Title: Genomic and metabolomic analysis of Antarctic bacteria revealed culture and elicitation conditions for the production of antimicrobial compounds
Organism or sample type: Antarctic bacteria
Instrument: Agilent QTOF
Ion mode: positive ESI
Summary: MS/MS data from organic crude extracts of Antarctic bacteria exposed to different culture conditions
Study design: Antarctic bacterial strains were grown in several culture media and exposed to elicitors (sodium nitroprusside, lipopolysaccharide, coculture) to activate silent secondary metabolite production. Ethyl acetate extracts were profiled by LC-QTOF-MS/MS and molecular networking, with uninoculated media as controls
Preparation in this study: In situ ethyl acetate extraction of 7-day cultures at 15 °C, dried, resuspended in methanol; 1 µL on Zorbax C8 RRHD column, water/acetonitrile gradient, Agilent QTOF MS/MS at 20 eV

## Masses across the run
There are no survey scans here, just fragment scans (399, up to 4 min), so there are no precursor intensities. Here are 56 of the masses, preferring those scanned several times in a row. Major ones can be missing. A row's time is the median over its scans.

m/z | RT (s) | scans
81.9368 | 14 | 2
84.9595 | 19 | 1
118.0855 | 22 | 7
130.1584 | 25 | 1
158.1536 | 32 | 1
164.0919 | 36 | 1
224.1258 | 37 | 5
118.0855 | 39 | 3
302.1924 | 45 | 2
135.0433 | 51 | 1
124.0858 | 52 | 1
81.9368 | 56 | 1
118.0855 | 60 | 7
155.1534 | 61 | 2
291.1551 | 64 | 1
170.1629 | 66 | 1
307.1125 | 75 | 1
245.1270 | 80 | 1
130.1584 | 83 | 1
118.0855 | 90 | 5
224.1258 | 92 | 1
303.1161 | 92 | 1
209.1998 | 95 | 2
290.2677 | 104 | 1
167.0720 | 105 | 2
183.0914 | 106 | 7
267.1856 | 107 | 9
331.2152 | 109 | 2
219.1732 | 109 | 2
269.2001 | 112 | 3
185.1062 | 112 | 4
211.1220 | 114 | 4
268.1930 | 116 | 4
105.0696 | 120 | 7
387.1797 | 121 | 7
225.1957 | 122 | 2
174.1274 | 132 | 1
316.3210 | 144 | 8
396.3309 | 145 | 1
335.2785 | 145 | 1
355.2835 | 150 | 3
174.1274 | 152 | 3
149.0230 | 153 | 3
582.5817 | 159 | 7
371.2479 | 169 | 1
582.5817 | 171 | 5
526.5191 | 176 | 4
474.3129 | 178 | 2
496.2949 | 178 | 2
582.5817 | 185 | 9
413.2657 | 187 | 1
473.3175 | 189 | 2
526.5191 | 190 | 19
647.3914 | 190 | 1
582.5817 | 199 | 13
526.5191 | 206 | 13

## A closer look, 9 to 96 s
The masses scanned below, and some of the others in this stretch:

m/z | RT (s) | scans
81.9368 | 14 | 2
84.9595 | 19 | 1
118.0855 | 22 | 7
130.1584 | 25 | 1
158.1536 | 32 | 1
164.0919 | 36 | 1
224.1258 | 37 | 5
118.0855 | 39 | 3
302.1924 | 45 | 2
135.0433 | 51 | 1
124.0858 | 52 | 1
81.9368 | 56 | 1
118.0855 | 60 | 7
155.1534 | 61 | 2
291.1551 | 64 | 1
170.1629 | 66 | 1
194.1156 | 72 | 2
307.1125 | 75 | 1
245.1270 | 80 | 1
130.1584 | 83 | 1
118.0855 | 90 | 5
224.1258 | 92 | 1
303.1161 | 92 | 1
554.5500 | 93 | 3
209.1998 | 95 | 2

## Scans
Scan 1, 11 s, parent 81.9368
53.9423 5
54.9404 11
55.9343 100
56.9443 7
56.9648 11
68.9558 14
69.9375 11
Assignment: Likely inorganic or metal-containing ion. (p = 0.80)

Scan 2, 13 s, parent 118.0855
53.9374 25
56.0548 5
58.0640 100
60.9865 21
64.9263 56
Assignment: The ion is C5H12NO2+. Much of the strong signal is not assigned to this ion.

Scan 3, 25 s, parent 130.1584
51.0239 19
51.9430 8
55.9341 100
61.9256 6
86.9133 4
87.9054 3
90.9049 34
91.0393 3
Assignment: Best ion formula, uncertain: C8H20N+. Much of the strong signal is not assigned to this ion.

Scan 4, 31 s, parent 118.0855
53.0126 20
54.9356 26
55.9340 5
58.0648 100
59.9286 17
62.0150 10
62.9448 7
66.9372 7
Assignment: The ion is C5H12NO2+. A better scan would help confirm this. (p = 0.96).
Assigned peaks: 58.0648 C3H8N+

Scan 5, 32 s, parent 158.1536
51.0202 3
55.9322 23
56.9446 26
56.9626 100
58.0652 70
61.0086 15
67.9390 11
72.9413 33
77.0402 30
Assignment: Best ion formula, uncertain: C9H20NO+. A better scan would help confirm this. Much of the strong signal is not assigned to this ion.

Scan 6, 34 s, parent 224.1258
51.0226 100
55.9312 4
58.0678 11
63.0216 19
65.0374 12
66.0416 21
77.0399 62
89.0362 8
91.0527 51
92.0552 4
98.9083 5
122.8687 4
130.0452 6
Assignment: The ion is C12H18NO3+. A better scan would help confirm this. (p = 0.92).
Assigned peaks: 51.0226 C4H3+ | 63.0216 C5H3+ | 65.0374 C5H5+ | 77.0399 C6H5+ | 91.0527 C7H7+

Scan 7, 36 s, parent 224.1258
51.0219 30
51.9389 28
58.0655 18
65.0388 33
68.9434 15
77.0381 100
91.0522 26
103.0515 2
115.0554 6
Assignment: The ion is C12H18NO3+. A better scan would help confirm this. (p = 0.97).
Assigned peaks: 51.0219 C4H3+ | 58.0655 C3H8N+ | 65.0388 C5H5+ | 77.0381 C6H5+ | 115.0554 C9H7+

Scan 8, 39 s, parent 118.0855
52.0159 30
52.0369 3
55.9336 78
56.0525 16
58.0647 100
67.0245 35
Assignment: Best ion formula, uncertain: C5H12NO2+. Much of the strong signal is not assigned to this ion.

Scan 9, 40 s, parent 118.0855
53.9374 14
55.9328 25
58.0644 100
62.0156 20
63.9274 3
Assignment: Best ion formula, uncertain: C5H12NO2+. (p = 0.90).
Assigned peaks: 58.0644 C3H8N+

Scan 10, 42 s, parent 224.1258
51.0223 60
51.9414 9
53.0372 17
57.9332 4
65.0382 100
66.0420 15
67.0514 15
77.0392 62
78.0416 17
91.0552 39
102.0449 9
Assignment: Best ion formula, uncertain: C12H18NO3+. A better scan would help confirm this. (p = 0.87).
Assigned peaks: 51.0223 C4H3+ | 53.0372 C4H5+ | 65.0382 C5H5+ | 77.0392 C6H5+ | 91.0552 C7H7+

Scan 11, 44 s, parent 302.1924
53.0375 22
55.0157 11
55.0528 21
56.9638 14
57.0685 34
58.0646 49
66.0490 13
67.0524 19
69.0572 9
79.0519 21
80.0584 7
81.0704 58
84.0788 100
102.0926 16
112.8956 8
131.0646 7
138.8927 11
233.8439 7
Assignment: Ion C15H28NO5+, likely [M+H]+ of C15H27NO5; structure open. (p = 0.78).
Ranked candidates for C15H27NO5 [M+H]+: CC1(C)CC(OC(=O)CCC(=O)O)CC(C)(C)N1CCO (0.11) | CC1(C)CC(O)CC(C)(C)N1CCOC(=O)CCC(=O)O (0.04) | not listed (0.85)
Assigned peaks: 53.0375 C4H5+ | 55.0528 C4H7+ | 57.0685 C4H9+ | 58.0646 C3H8N+ | 67.0524 C5H7+ | 81.0704 C6H9+ | 102.0926 C5H12NO+

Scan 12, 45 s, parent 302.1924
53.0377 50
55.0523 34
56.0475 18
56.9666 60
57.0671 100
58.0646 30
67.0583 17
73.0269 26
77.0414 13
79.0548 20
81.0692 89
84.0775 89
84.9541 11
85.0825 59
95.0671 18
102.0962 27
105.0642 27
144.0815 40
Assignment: Best ion formula, uncertain: C15H28NO5+. A better scan would help confirm this. Much of the strong signal is not assigned to this ion.

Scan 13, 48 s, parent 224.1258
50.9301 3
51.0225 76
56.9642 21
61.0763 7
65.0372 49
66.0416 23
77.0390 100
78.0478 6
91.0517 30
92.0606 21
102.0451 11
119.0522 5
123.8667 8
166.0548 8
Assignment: Best ion formula, uncertain: C12H18NO3+. A better scan would help confirm this. (p = 0.80).
Assigned peaks: 51.0225 C4H3+ | 65.0372 C5H5+ | 77.0390 C6H5+

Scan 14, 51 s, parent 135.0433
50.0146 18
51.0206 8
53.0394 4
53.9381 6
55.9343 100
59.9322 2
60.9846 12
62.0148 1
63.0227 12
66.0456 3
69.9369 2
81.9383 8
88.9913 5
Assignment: Best ion formula, uncertain: C8H7O2+. Much of the strong signal is not assigned to this ion.

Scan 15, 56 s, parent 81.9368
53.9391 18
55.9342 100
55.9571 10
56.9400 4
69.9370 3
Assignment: Likely inorganic or metal-containing ion. (p = 0.80)

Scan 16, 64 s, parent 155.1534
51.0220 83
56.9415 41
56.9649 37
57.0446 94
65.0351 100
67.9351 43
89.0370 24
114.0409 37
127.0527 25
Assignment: The ion is C9H19N2+. A better scan would help confirm this. Much of the strong signal is not assigned to this ion.

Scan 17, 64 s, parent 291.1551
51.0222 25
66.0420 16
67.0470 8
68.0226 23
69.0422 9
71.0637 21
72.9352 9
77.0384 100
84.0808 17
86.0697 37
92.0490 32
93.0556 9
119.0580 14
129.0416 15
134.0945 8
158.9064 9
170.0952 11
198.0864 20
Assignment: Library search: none. No formula scored well. By mass alone: 86.0697 C3H8N3+, 84.0808 C5H10N+, 68.0226 C2H2N3+.

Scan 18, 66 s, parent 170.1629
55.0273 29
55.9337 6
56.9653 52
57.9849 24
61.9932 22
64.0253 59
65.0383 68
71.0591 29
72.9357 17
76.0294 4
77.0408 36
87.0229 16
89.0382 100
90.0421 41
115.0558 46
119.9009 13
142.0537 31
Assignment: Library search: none. No formula scored well. By mass alone: 71.0591 C3H7N2+, 55.0273 C2H3N2+.

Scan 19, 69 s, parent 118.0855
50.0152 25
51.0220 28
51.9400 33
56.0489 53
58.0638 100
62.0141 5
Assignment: Best ion formula, uncertain: C5H12NO2+. (p = 0.90).
Assigned peaks: 51.0220 C4H3+ | 56.0489 C3H6N+ | 58.0638 C3H8N+

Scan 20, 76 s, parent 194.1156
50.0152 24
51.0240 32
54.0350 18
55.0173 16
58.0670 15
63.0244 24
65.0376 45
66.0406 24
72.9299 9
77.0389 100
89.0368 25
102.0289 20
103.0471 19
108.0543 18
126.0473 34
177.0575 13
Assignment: Ion C11H16NO2+, likely [M+H]+ of C11H15NO2; structure open. (p = 0.85).
Assigned peaks: 51.0240 C4H3+ | 54.0350 C3H4N+ | 55.0173 C3H3O+ | 65.0376 C5H5+ | 77.0389 C6H5+ | 89.0368 C7H5+

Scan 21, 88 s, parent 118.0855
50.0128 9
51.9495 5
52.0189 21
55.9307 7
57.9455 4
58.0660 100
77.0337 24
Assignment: The ion is C5H12NO2+. A better scan would help confirm this. (p = 0.97).
Assigned peaks: 52.0189 C3H2N+ | 58.0660 C3H8N+

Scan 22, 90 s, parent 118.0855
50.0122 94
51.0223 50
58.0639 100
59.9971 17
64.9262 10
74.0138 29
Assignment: The ion is C5H12NO2+. A better scan would help confirm this. (p = 0.97).
Assigned peaks: 51.0223 C4H3+ | 58.0639 C3H8N+

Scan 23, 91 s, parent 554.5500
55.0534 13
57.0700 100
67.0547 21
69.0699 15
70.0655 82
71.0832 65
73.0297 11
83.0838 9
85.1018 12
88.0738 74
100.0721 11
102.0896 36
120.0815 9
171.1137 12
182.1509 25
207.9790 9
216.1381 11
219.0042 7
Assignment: Best ion formula, uncertain: C35H72NO3+. (p = 0.88).
Assigned peaks: 55.0534 C4H7+ | 57.0700 C4H9+ | 67.0547 C5H7+ | 69.0699 C5H9+ | 73.0297 C3H5O2+ | 83.0838 C6H11+ | 85.1018 C6H13+

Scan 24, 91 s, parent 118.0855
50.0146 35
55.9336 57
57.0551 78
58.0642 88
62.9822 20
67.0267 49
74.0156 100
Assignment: Best ion formula, uncertain: C5H12NO2+. Much of the strong signal is not assigned to this ion.

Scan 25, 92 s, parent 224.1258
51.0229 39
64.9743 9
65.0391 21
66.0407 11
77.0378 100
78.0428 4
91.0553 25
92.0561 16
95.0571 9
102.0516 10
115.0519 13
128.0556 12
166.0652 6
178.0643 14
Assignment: Best ion formula, uncertain: C12H18NO3+. A better scan would help confirm this. (p = 0.89).
Assigned peaks: 51.0229 C4H3+ | 65.0391 C5H5+ | 77.0378 C6H5+ | 91.0553 C7H7+

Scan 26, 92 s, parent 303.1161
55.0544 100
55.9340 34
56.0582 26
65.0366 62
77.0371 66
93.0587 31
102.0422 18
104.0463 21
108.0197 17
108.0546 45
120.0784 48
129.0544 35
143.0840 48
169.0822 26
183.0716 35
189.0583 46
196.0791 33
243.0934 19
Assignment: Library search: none. No formula scored well. Losses from the precursor: C2H4O2 to 243.0934. By mass alone: 55.0544 C4H7+.

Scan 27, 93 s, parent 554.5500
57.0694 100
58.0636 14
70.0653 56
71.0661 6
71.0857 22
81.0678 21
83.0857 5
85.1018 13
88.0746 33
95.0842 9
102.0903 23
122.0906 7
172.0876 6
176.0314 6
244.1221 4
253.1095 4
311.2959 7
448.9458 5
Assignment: Best ion formula, uncertain: C35H72NO3+. (p = 0.88).
Assigned peaks: 57.0694 C4H9+ | 71.0857 C5H11+ | 83.0857 C6H11+ | 85.1018 C6H13+ | 95.0842 C7H11+ | 311.2959 C20H39O2+

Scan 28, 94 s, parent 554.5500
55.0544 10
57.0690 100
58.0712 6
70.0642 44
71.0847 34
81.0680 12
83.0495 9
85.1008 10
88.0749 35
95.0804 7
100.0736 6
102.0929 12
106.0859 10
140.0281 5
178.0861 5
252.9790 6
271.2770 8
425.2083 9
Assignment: Best ion formula, uncertain: C35H72NO3+. (p = 0.88).
Assigned peaks: 55.0544 C4H7+ | 57.0690 C4H9+ | 71.0847 C5H11+ | 81.0680 C6H9+ | 83.0495 C5H7O+ | 85.1008 C6H13+

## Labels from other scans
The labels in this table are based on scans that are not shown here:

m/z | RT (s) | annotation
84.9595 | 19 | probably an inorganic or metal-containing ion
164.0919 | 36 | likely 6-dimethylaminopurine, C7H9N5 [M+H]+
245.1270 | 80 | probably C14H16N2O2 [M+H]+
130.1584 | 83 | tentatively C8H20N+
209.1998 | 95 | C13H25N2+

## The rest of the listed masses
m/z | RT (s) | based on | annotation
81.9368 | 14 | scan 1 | probably an inorganic or metal-containing ion
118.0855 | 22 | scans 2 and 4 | probably C5H12NO2+ (the spectrum may be mixed)
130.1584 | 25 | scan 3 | tentatively C8H20N+ (the spectrum may be mixed)
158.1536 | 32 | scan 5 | tentatively C9H20NO+ (the spectrum may be mixed)
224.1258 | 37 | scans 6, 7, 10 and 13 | probably C12H18NO3+
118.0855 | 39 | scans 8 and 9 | tentatively C5H12NO2+ (the spectrum may be mixed)
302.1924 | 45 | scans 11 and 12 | probably C15H27NO5 [M+H]+
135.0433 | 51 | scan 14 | tentatively C8H7O2+ (the spectrum may be mixed)
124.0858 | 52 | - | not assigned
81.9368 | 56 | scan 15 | probably an inorganic or metal-containing ion
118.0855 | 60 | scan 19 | tentatively C5H12NO2+
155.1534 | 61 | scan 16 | probably C9H19N2+ (the spectrum may be mixed)
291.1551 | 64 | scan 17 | not assigned
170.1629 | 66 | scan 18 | not assigned
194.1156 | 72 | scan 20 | probably C11H15NO2 [M+H]+
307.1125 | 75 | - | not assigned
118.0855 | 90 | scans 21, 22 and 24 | probably C5H12NO2+
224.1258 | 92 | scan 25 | tentatively C12H18NO3+
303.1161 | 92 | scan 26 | not assigned
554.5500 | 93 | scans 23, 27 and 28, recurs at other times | tentatively C35H72NO3+ (perhaps background, or a peak's tail)